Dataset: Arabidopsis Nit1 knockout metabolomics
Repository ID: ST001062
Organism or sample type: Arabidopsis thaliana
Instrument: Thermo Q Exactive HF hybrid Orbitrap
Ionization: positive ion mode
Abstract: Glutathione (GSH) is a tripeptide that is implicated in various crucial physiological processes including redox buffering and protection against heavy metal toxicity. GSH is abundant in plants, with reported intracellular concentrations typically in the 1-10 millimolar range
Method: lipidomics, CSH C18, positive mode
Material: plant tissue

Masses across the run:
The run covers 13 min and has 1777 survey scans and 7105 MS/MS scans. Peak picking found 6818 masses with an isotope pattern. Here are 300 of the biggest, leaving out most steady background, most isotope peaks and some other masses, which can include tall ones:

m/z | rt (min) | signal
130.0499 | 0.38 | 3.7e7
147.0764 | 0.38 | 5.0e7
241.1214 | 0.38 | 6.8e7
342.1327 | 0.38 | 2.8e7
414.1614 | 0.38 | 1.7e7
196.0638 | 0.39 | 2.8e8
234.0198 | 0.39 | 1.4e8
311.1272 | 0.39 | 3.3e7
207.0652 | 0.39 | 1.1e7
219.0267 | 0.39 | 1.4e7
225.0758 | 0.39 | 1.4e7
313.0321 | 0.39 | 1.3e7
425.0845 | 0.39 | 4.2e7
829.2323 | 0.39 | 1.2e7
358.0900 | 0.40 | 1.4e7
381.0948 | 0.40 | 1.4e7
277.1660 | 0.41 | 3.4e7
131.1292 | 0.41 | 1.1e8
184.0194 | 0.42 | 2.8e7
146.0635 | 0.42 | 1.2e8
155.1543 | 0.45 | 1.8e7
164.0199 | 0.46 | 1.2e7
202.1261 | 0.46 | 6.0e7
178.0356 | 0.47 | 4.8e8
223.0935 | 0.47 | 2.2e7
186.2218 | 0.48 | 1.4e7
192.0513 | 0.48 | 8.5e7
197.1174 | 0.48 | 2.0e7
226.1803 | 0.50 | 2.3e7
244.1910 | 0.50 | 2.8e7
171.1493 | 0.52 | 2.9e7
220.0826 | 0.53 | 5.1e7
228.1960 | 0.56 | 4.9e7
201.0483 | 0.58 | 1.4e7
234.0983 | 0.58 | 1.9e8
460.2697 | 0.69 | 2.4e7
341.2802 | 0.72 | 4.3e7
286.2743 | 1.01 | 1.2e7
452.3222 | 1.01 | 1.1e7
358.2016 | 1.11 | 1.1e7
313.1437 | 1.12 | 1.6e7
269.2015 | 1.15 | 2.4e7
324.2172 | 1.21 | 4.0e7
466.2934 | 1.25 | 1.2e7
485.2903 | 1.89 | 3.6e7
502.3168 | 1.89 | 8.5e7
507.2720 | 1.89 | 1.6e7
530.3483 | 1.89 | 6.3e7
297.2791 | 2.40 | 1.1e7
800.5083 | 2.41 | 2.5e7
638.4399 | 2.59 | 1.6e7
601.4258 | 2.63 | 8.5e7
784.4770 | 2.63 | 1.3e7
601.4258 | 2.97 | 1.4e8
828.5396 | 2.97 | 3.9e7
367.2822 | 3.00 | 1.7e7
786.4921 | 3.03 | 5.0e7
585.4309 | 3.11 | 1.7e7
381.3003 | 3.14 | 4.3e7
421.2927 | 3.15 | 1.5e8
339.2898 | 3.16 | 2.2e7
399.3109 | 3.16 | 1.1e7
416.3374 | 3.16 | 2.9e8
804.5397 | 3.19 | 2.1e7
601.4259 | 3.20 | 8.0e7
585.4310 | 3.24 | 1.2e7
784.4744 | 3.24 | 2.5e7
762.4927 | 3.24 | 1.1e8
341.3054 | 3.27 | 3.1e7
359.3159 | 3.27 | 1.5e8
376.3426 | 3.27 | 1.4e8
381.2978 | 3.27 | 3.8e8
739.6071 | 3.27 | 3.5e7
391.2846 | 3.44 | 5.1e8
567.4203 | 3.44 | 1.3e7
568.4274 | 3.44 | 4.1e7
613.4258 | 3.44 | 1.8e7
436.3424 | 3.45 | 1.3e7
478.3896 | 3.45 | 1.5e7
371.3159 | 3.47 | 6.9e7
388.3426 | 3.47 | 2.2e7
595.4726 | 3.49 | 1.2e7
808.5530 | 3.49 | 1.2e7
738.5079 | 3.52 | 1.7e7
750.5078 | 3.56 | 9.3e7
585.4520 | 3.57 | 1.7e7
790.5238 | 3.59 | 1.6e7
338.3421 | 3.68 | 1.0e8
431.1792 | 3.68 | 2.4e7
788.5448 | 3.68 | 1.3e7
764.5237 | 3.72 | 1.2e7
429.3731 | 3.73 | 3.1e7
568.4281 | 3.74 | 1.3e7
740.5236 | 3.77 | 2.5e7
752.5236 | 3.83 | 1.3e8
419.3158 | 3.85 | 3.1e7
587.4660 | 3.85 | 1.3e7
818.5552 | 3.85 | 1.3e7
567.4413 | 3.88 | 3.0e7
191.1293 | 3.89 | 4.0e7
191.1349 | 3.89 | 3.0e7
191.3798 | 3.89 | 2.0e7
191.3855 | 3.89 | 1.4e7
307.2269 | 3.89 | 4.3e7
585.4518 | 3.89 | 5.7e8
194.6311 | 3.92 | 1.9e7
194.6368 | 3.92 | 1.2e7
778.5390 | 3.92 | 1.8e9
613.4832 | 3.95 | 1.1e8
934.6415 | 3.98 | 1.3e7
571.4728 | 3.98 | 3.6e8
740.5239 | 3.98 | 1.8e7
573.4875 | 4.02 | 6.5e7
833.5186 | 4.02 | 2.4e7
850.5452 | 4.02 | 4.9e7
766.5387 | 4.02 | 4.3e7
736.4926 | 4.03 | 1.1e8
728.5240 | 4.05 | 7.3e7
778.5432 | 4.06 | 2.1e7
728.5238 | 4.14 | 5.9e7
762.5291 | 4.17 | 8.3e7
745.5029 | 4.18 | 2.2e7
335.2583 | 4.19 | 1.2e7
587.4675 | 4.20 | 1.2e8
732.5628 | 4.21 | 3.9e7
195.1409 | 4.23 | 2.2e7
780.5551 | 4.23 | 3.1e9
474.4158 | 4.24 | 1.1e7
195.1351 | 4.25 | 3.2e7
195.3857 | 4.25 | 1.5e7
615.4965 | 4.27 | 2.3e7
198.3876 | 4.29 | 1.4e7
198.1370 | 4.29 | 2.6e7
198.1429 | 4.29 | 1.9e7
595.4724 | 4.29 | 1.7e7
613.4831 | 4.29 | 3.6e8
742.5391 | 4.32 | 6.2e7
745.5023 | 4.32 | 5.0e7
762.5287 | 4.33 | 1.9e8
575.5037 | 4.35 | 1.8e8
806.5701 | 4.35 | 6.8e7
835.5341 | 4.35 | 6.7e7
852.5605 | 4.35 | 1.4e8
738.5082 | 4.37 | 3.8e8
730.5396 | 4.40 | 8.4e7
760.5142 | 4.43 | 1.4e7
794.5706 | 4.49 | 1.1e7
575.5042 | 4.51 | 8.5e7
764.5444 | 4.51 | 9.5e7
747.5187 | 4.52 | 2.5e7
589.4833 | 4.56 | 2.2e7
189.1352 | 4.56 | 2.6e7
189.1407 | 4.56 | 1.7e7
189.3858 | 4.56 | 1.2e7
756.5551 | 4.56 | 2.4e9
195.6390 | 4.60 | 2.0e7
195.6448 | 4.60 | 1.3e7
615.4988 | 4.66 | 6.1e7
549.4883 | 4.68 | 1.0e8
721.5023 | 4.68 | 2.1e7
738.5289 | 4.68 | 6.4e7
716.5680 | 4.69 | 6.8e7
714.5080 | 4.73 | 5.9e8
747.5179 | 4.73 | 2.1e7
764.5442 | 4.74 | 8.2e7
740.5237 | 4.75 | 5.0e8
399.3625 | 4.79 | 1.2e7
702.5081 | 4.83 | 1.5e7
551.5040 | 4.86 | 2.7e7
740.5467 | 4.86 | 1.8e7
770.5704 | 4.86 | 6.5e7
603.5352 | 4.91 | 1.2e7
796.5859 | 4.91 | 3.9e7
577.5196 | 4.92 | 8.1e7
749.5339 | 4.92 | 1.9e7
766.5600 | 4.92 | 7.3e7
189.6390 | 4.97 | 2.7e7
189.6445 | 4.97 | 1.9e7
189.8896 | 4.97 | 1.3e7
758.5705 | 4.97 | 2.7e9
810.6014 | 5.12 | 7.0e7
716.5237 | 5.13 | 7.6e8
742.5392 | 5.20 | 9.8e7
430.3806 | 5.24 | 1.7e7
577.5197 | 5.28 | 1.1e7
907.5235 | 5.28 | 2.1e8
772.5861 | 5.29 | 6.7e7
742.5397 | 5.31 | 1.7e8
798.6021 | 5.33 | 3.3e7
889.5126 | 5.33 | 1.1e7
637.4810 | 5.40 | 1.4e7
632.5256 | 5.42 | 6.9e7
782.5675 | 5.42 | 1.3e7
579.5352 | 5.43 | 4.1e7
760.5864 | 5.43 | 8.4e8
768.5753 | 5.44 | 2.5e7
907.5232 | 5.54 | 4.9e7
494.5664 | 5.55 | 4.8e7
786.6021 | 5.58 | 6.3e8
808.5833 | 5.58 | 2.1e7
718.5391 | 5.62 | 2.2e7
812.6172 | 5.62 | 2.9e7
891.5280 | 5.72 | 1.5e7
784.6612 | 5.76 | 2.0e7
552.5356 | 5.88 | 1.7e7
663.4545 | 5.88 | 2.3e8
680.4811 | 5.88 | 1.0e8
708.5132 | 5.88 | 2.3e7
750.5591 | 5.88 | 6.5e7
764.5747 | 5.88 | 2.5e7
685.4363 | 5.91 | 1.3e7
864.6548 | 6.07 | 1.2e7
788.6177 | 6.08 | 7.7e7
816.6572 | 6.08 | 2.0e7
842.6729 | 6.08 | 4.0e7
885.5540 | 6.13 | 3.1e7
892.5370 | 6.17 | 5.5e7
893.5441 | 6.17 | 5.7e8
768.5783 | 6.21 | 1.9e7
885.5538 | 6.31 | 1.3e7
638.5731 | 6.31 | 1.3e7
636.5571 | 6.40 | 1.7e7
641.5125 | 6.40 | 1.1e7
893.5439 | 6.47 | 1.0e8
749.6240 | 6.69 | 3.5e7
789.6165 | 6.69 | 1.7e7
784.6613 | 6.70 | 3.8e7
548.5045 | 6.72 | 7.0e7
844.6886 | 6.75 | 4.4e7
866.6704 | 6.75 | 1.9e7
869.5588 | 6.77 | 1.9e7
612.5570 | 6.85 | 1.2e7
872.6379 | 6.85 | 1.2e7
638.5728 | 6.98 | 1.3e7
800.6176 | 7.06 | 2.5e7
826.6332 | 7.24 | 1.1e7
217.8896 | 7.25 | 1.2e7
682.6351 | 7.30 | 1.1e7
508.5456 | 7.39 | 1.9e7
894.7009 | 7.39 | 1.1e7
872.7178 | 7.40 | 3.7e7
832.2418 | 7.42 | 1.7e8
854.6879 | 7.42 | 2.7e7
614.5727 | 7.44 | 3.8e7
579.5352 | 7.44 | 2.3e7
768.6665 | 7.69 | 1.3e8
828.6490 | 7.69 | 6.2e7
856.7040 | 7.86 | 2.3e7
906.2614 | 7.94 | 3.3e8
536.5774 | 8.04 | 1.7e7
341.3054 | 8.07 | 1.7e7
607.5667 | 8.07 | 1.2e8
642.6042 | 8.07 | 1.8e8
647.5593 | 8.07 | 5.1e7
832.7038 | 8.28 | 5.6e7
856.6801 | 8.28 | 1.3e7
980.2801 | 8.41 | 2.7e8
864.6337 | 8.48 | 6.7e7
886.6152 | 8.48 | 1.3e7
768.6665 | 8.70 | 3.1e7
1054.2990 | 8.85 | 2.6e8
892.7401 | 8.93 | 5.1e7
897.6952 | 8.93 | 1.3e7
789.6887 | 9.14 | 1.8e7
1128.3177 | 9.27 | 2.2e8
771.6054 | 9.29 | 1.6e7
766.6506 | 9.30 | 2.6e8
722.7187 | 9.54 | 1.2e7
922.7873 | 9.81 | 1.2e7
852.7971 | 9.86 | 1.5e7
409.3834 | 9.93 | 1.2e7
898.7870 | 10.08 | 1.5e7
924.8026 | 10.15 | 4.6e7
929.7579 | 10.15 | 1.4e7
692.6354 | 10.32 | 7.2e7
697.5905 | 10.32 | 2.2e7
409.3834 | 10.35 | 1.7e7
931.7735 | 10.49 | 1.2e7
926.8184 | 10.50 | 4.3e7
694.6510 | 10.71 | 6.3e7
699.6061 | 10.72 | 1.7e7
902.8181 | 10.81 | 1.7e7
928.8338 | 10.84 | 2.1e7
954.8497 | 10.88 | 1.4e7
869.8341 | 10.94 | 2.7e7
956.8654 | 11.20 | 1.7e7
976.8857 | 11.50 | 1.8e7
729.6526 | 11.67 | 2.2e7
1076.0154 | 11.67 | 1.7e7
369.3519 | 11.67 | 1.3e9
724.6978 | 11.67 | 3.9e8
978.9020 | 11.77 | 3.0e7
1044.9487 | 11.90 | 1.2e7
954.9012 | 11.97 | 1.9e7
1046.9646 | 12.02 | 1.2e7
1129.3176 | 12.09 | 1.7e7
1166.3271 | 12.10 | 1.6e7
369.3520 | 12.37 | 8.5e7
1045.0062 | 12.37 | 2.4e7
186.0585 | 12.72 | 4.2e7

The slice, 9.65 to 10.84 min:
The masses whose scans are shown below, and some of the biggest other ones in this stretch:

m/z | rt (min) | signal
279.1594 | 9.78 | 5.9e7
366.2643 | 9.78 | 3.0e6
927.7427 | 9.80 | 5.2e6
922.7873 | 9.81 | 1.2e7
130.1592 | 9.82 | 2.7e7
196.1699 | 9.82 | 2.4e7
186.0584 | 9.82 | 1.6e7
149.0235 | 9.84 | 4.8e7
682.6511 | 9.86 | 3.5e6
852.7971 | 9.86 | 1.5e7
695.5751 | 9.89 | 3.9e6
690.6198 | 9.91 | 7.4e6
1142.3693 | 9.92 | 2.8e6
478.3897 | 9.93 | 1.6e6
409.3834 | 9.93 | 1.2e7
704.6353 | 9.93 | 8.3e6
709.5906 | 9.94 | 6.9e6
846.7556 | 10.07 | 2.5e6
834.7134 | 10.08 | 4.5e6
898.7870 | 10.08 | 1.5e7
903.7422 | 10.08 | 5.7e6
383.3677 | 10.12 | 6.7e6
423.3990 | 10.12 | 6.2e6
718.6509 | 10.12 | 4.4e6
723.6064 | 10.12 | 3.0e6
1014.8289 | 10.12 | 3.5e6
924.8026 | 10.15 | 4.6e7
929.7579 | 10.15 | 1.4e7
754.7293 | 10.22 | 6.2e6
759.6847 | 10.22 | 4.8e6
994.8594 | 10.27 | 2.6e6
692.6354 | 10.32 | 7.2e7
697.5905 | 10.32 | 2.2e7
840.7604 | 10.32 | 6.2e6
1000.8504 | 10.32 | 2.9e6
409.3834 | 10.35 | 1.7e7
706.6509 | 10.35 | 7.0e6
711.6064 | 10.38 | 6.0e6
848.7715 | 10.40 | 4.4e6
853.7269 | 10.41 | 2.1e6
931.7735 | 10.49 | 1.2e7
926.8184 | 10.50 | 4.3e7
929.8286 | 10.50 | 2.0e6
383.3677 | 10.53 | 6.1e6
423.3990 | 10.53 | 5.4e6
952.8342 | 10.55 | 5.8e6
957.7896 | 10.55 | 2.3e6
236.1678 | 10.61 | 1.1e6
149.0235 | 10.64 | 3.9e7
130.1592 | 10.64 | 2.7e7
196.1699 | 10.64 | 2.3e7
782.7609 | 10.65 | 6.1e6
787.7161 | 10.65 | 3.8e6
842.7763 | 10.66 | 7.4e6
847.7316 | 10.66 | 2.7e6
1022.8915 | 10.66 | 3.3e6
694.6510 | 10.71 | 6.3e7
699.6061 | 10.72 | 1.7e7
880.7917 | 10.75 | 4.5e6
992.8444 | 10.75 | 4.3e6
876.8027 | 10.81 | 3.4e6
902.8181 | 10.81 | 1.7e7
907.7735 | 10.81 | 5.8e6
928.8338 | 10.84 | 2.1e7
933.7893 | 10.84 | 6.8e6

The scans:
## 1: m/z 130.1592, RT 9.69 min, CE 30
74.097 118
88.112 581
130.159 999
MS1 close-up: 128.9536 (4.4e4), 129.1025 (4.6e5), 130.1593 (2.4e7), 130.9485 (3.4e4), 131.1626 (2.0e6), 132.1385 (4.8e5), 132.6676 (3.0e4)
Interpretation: Ion formula C8H20N+; adduct and structure open.
Peaks: 130.159 C8H20N+ precursor; 88.112 C5H14N+ (loss of C3H6); 74.097 C4H12N+ (loss of C4H8)

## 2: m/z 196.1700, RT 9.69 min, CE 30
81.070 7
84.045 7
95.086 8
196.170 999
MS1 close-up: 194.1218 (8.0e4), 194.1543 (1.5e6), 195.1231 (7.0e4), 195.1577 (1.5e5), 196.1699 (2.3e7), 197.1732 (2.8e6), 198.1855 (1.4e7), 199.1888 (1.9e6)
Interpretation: Ion formula C12H22NO+; adduct and structure open.
Peaks: 196.170 C12H22NO+ precursor; 95.086 C7H11+; 84.045 C4H6NO+; 81.070 C6H9+

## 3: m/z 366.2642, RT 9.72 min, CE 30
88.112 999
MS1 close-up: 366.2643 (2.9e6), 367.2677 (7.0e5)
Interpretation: Ion formula C21H36NO4+; adduct and structure open.
Peaks: 88.112 C5H14N+

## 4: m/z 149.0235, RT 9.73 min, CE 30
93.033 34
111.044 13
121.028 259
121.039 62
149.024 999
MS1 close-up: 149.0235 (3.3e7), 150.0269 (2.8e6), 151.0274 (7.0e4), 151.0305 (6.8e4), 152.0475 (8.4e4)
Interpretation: Ion formula C8H5O3+; adduct and structure open.
Peaks: 149.024 C8H5O3+ precursor; 121.028 C7H5O2+ (loss of CO); 93.033 C6H5O+ (loss of C2O2)

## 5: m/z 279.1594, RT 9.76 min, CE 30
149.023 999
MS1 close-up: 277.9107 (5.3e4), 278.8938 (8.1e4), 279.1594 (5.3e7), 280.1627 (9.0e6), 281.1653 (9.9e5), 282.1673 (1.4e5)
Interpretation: Tentatively Dibutyl phthalate, CCCCOC(=O)c1ccccc1C(=O)OCCCC or a related isomer (C16H22O4, [M+H]+).
Possible structures for C16H22O4 [M+H]+ (probability): Dibutyl phthalate, CCCCOC(=O)c1ccccc1C(=O)OCCCC (0.44); Diisobutyl phthalate, CC(C)COC(=O)c1ccccc1C(=O)OCC(C)C (0.05); Octyl hydrogen phthalate, CCCCCCCCOC(=O)c1ccccc1C(=O)O (0.05); other (0.46)
Peaks: 149.023 C8H5O3+

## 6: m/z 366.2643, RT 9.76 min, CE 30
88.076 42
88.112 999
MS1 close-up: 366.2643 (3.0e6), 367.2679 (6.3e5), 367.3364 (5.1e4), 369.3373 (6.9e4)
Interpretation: Tentative composition C21H36NO4+.
Peaks: 88.112 C5H14N+; 88.076 C4H10NO+

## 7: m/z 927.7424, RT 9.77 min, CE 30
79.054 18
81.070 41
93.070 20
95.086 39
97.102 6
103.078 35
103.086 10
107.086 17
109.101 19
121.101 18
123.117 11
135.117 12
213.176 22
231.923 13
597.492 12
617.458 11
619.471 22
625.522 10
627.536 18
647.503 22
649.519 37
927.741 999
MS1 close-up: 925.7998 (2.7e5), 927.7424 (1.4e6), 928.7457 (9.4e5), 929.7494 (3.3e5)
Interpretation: Tentative composition C59H100NaO6+.
Peaks: 927.741 C59H100NaO6+ precursor; 627.536 C41H71O4+; 617.458 C41H61O4+; 135.117 C10H15+; 123.117 C9H15+; 121.101 C9H13+; 109.101 C8H13+; 107.086 C8H11+; 97.102 C7H13+; 95.086 C7H11+; 93.070 C7H9+; 81.070 C6H9+; 79.054 C6H7+

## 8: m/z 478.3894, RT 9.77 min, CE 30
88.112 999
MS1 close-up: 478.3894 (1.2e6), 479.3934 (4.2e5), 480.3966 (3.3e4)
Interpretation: Tentative composition C29H52NO4+.
Peaks: 88.112 C5H14N+

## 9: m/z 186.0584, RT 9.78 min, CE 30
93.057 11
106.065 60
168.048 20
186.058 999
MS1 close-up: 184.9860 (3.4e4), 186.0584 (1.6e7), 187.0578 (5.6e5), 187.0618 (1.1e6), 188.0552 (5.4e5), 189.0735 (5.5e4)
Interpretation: Tentative composition C8H12NO2S+. The call may need more than this one scan.
Peaks: 186.058 C8H12NO2S+ precursor; 168.048 C8H10NOS+ (loss of H2O); 106.065 C7H8N+ (loss of CH4O2S); 93.057 C6H7N+•

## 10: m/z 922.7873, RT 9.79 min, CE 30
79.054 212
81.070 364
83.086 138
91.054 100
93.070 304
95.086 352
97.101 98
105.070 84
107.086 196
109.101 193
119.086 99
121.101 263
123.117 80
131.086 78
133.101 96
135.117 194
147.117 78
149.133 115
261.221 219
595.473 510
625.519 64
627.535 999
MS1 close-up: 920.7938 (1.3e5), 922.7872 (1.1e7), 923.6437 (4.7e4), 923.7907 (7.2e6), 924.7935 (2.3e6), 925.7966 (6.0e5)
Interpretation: Level 3: TG 56:7 | C59H100O6 | [M+NH4]+. Only the total of carbons and double bonds is known.
Peaks: 627.535 C41H71O4+; 625.519 C41H69O4+; 595.473 C39H63O4+; 261.221 C18H29O+; 149.133 C11H17+; 147.117 C11H15+; 135.117 C10H15+; 133.101 C10H13+; 131.086 C10H11+; 123.117 C9H15+; 121.101 C9H13+; 119.086 C9H11+; 109.101 C8H13+; 107.086 C8H11+; 105.070 C8H9+; 97.101 C7H13+; 95.086 C7H11+; 93.070 C7H9+; 91.054 C7H7+; 83.086 C6H11+; 81.070 C6H9+; 79.054 C6H7+

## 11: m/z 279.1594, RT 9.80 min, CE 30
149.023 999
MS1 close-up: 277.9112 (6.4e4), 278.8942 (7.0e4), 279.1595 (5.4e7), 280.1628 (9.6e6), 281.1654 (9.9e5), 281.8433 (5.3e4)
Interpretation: Tentatively Dibutyl phthalate, CCCCOC(=O)c1ccccc1C(=O)OCCCC or a related isomer (C16H22O4, [M+H]+).
Possible structures for C16H22O4 [M+H]+ (probability): Dibutyl phthalate, CCCCOC(=O)c1ccccc1C(=O)OCCCC (0.44); Diisobutyl phthalate, CC(C)COC(=O)c1ccccc1C(=O)OCC(C)C (0.06); Octyl hydrogen phthalate, CCCCCCCCOC(=O)c1ccccc1C(=O)O (0.05); other (0.45)
Peaks: 149.023 C8H5O3+

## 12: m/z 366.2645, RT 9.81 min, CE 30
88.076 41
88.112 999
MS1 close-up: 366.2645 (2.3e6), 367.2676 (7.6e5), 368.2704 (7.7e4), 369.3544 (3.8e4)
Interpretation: Tentative composition C21H36NO4+.
Peaks: 88.112 C5H14N+; 88.076 C4H10NO+

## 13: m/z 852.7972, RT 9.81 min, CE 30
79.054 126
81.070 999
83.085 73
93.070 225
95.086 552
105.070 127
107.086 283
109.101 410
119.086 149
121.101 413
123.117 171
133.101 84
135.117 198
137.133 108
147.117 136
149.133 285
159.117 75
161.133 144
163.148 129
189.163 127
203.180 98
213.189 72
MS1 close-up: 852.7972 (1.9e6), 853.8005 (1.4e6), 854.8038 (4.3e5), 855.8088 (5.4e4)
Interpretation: Small ions: 163.148 C12H19+, 161.133 C12H17+, 159.117 C12H15+, 149.133 C11H17+, 147.117 C11H15+, 137.133 C10H17+, 135.117 C10H15+, 133.101 C10H13+, 123.117 C9H15+, 121.101 C9H13+, 119.086 C9H11+, 109.101 C8H13+, 107.086 C8H11+, 105.070 C8H9+, 95.086 C7H11+, 93.070 C7H9+, 83.085 C6H11+, 81.070 C6H9+, 79.054 C6H7+. Formula: undetermined. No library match.

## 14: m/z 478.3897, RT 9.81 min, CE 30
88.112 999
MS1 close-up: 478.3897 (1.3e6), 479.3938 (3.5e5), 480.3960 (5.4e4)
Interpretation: Tentative composition C29H52NO4+.
Peaks: 88.112 C5H14N+

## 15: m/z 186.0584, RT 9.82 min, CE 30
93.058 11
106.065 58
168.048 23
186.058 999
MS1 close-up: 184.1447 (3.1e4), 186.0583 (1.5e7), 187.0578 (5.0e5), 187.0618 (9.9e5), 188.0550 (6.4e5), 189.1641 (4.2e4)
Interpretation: Tentative composition C8H12NO2S+. The call may need more than this one scan.
Peaks: 186.058 C8H12NO2S+ precursor; 168.048 C8H10NOS+ (loss of H2O); 106.065 C7H8N+ (loss of CH4O2S); 93.058 C6H7N+•

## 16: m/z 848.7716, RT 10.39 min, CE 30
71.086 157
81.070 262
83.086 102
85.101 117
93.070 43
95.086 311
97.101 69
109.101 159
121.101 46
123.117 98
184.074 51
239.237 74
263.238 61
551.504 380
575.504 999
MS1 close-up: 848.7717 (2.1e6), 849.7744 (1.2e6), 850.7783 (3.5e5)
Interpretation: triacylglycerol; TG 50:2; C53H98O6; [M+NH4]+. Sum composition; the individual chains are not resolved.
Peaks: 575.504 C37H67O4+; 551.504 C35H67O4+; 263.238 C18H31O+; 239.237 C16H31O+; 123.117 C9H15+; 121.101 C9H13+; 109.101 C8H13+; 97.101 C7H13+; 95.086 C7H11+; 93.070 C7H9+; 85.101 C6H13+; 83.086 C6H11+; 81.070 C6H9+; 71.086 C5H11+

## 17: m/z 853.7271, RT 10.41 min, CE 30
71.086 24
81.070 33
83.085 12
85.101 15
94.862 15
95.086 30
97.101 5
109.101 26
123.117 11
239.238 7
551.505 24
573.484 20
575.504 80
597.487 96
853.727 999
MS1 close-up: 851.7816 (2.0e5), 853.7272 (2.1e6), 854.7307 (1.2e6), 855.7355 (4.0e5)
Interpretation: Appears at about the same time as scan 16, and together they fit one molecule, C53H98O6, as [M+NH4]+ there and [M+Na]+ here. The ion is then C53H98NaO6+.
Peaks: 853.727 C53H98NaO6+ precursor; 597.487 C37H66NaO4+; 575.504 C37H67O4+; 573.484 C35H66NaO4+; 551.505 C35H67O4+; 239.238 C16H31O+; 123.117 C9H15+; 109.101 C8H13+; 97.101 C7H13+; 95.086 C7H11+; 85.101 C6H13+; 83.085 C6H11+; 81.070 C6H9+; 71.086 C5H11+

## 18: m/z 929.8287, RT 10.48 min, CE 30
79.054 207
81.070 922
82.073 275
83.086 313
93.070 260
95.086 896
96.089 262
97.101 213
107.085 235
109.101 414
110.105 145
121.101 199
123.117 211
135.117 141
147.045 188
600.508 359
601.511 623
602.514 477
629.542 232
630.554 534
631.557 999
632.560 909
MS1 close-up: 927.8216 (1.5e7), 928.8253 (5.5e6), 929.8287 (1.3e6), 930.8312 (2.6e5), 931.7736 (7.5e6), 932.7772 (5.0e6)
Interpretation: Small ions: 135.117 C10H15+, 123.117 C9H15+, 121.101 C9H13+, 109.101 C8H13+, 107.085 C8H11+, 97.101 C7H13+, 95.086 C7H11+, 93.070 C7H9+, 83.086 C6H11+, 81.070 C6H9+, 79.054 C6H7+. Formula: undetermined. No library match.

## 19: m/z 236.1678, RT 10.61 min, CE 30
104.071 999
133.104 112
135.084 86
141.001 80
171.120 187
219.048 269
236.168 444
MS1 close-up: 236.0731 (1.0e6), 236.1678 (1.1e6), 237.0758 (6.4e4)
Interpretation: Candidate ion formulas, none certain: C11H26NO2S+ 0.72. The first would be C11H25NO2S as [M+H]+. Assuming C11H26NO2S+: peaks explained: 171.120 C10H19S+, 135.084 C6H15OS+, 133.104 C7H17S+, 104.071 C4H10NO2+. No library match. The spectrum may be mixed.

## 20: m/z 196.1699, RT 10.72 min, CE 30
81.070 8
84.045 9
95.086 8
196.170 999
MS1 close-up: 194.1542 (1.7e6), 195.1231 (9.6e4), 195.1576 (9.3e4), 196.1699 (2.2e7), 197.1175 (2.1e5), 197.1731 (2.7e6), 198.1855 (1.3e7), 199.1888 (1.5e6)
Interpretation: Ion formula C12H22NO+; adduct and structure open.
Peaks: 196.170 C12H22NO+ precursor; 95.086 C7H11+; 84.045 C4H6NO+; 81.070 C6H9+

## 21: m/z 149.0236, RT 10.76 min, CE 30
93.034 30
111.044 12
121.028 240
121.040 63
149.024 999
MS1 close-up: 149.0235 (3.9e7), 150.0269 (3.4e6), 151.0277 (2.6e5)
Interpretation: Ion formula C8H5O3+; adduct and structure open.
Peaks: 149.024 C8H5O3+ precursor; 121.028 C7H5O2+ (loss of CO); 93.034 C6H5O+ (loss of C2O2)

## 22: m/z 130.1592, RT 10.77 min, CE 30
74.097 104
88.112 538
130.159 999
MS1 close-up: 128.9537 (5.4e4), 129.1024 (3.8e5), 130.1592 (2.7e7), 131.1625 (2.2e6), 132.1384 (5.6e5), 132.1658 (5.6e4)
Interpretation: Ion formula C8H20N+; adduct and structure open.
Peaks: 130.159 C8H20N+ precursor; 88.112 C5H14N+ (loss of C3H6); 74.097 C4H12N+ (loss of C4H8)

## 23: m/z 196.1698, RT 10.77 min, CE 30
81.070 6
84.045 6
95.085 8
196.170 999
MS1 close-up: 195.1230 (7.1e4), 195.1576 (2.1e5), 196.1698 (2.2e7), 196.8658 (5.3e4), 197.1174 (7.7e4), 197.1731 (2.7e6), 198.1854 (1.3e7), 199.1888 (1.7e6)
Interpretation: Ion formula C12H22NO+; adduct and structure open.
Peaks: 196.170 C12H22NO+ precursor; 95.085 C7H11+; 84.045 C4H6NO+; 81.070 C6H9+

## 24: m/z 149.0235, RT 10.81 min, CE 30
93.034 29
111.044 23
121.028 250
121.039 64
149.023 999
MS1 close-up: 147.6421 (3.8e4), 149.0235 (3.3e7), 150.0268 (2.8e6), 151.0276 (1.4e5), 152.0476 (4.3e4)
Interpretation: Ion formula C8H5O3+; adduct and structure open.
Peaks: 149.023 C8H5O3+ precursor; 121.028 C7H5O2+ (loss of CO); 93.034 C6H5O+ (loss of C2O2)

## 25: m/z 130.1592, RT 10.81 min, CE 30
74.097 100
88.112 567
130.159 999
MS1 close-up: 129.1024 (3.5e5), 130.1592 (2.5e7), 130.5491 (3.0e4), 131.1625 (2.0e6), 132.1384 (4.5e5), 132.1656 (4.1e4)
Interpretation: Ion formula C8H20N+; adduct and structure open. Likely class: Organonitrogen compounds.
Peaks: 130.159 C8H20N+ precursor; 88.112 C5H14N+ (loss of C3H6); 74.097 C4H12N+ (loss of C4H8)

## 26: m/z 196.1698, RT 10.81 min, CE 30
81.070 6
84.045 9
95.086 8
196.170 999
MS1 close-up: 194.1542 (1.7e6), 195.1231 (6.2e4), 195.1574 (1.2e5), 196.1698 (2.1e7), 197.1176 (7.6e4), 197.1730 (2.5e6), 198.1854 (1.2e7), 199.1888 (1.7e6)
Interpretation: Ion formula C12H22NO+; adduct and structure open.
Peaks: 196.170 C12H22NO+ precursor; 95.086 C7H11+; 84.045 C4H6NO+; 81.070 C6H9+

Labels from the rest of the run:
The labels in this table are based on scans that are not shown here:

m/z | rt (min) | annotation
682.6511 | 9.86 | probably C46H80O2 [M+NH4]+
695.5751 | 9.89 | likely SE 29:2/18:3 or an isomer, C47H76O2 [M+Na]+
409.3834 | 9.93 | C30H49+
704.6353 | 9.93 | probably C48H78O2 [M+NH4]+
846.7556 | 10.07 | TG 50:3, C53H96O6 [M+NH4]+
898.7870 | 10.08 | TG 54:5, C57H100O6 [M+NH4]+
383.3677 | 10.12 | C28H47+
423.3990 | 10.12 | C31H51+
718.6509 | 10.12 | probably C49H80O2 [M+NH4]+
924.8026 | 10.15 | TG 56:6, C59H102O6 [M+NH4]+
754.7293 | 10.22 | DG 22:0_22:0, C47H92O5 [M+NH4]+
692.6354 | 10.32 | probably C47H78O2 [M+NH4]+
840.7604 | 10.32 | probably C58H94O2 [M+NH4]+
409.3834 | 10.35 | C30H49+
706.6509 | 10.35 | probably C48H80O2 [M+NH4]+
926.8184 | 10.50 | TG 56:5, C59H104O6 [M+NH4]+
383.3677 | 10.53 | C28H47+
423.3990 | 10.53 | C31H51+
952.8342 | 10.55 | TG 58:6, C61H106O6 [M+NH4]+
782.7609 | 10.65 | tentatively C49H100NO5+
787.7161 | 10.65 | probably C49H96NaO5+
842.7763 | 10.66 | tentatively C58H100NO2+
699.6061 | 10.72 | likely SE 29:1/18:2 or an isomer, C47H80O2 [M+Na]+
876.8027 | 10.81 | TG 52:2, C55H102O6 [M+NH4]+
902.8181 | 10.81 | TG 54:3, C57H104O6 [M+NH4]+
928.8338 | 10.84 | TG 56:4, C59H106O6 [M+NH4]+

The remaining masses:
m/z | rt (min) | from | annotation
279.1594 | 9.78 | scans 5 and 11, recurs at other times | tentatively Dibutyl phthalate or an isomer, C16H22O4 [M+H]+, usually a lab contaminant (perhaps background, or a peak's tail)
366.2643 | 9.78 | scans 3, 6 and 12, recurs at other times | C21H36NO4+ (perhaps background, or a peak's tail)
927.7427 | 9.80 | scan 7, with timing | probably [M+Na]+ of the molecule that gives 922.7873 (TG 56:7)
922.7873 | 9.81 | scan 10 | TG 56:7, C59H100O6 [M+NH4]+
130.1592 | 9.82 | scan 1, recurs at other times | C8H20N+ (perhaps background, or a peak's tail)
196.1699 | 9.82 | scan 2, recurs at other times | C12H22NO+ (perhaps background, or a peak's tail)
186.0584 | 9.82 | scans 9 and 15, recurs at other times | tentatively C8H12NO2S+ (perhaps background, or a peak's tail)
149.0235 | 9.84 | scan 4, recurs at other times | C8H5O3+ (perhaps background, or a peak's tail)
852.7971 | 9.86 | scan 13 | unassigned
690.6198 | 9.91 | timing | probably [M+NH4]+ of the molecule that gives 695.5751 (likely SE 29:2/18:3 or an isomer)
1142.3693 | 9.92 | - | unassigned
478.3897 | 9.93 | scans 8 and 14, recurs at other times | tentatively C29H52NO4+ (perhaps background, or a peak's tail)
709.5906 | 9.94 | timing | probably [M+Na]+ of the molecule that gives 704.6353 (C48H78O2)
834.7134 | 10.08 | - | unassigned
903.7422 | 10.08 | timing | probably [M+Na]+ of the molecule that gives 898.7870 (TG 54:5)
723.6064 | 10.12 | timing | probably [M+Na]+ of the molecule that gives 718.6509 (C49H80O2)
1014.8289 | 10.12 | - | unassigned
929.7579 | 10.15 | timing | probably [M+Na]+ of the molecule that gives 924.8026 (TG 56:6)
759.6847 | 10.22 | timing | probably [M+Na]+ of the molecule that gives 754.7293 (DG 22:0_22:0)
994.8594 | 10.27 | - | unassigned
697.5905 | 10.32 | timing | probably [M+Na]+ of the molecule that gives 692.6354 (C47H78O2)
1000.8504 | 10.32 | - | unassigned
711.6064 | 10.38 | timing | probably [M+Na]+ of the molecule that gives 706.6509 (C48H80O2)
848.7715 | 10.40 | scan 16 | TG 50:2, C53H98O6 [M+NH4]+
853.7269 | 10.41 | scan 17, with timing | probably [M+Na]+ of the molecule that gives 848.7715 (TG 50:2)
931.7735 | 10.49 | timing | probably [M+Na]+ of the molecule that gives 926.8184 (TG 56:5)
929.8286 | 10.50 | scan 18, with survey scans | probably an isotope peak of 926.8184
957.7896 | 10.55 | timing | probably [M+Na]+ of the molecule that gives 952.8342 (TG 58:6)
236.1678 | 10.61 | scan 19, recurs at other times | unassigned (perhaps background, or a peak's tail)
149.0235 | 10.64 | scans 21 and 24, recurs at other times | C8H5O3+ (perhaps background, or a peak's tail)
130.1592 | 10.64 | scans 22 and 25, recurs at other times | C8H20N+ (perhaps background, or a peak's tail)
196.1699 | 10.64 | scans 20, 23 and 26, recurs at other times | C12H22NO+ (perhaps background, or a peak's tail)
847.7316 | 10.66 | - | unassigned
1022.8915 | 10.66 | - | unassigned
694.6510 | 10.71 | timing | probably [M+NH4]+ of the molecule that gives 699.6061 (likely SE 29:1/18:2 or an isomer)
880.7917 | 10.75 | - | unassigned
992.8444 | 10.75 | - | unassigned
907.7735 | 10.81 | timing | probably [M+Na]+ of the molecule that gives 902.8181 (TG 54:3)
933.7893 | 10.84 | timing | probably [M+Na]+ of the molecule that gives 928.8338 (TG 56:4)

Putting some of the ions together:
- At 9.81 min, 2 masses probably come from one molecule, TG 56:7 (C59H100O6): 922.7873 [M+NH4]+ and 927.7427 [M+Na]+.
- At 9.89 min, 2 masses probably come from one molecule, likely SE 29:2/18:3 or an isomer (C47H76O2): 695.5751 [M+Na]+ and 690.6198 [M+NH4]+.
- At 9.93 min, 2 masses probably come from one molecule, C48H78O2: 704.6353 [M+NH4]+ and 709.5906 [M+Na]+.
- At 10.08 min, 2 masses probably come from one molecule, TG 54:5 (C57H100O6): 898.7870 [M+NH4]+ and 903.7422 [M+Na]+.
- At 10.12 min, 2 masses probably come from one molecule, C49H80O2: 718.6509 [M+NH4]+ and 723.6064 [M+Na]+.
- At 10.15 min, 2 masses probably come from one molecule, TG 56:6 (C59H102O6): 924.8026 [M+NH4]+ and 929.7579 [M+Na]+.
- At 10.22 min, 2 masses probably come from one molecule, DG 22:0_22:0 (C47H92O5): 754.7293 [M+NH4]+ and 759.6847 [M+Na]+.
- At 10.32 min, 2 masses probably come from one molecule, C47H78O2: 692.6354 [M+NH4]+ and 697.5905 [M+Na]+.
- At 10.35 min, 2 masses probably come from one molecule, C48H80O2: 706.6509 [M+NH4]+ and 711.6064 [M+Na]+.
- At 10.40 min, 2 masses probably come from one molecule, TG 50:2 (C53H98O6): 848.7715 [M+NH4]+ and 853.7269 [M+Na]+.
- At 10.50 min, 2 masses probably come from one molecule, TG 56:5 (C59H104O6): 926.8184 [M+NH4]+ and 931.7735 [M+Na]+.
- At 10.55 min, 2 masses probably come from one molecule, TG 58:6 (C61H106O6): 952.8342 [M+NH4]+ and 957.7896 [M+Na]+.
- At 10.72 min, 2 masses probably come from one molecule, likely SE 29:1/18:2 or an isomer (C47H80O2): 699.6061 [M+Na]+ and 694.6510 [M+NH4]+.
- At 10.81 min, 2 masses probably come from one molecule, TG 54:3 (C57H104O6): 902.8181 [M+NH4]+ and 907.7735 [M+Na]+.
- At 10.84 min, 2 masses probably come from one molecule, TG 56:4 (C59H106O6): 928.8338 [M+NH4]+ and 933.7893 [M+Na]+.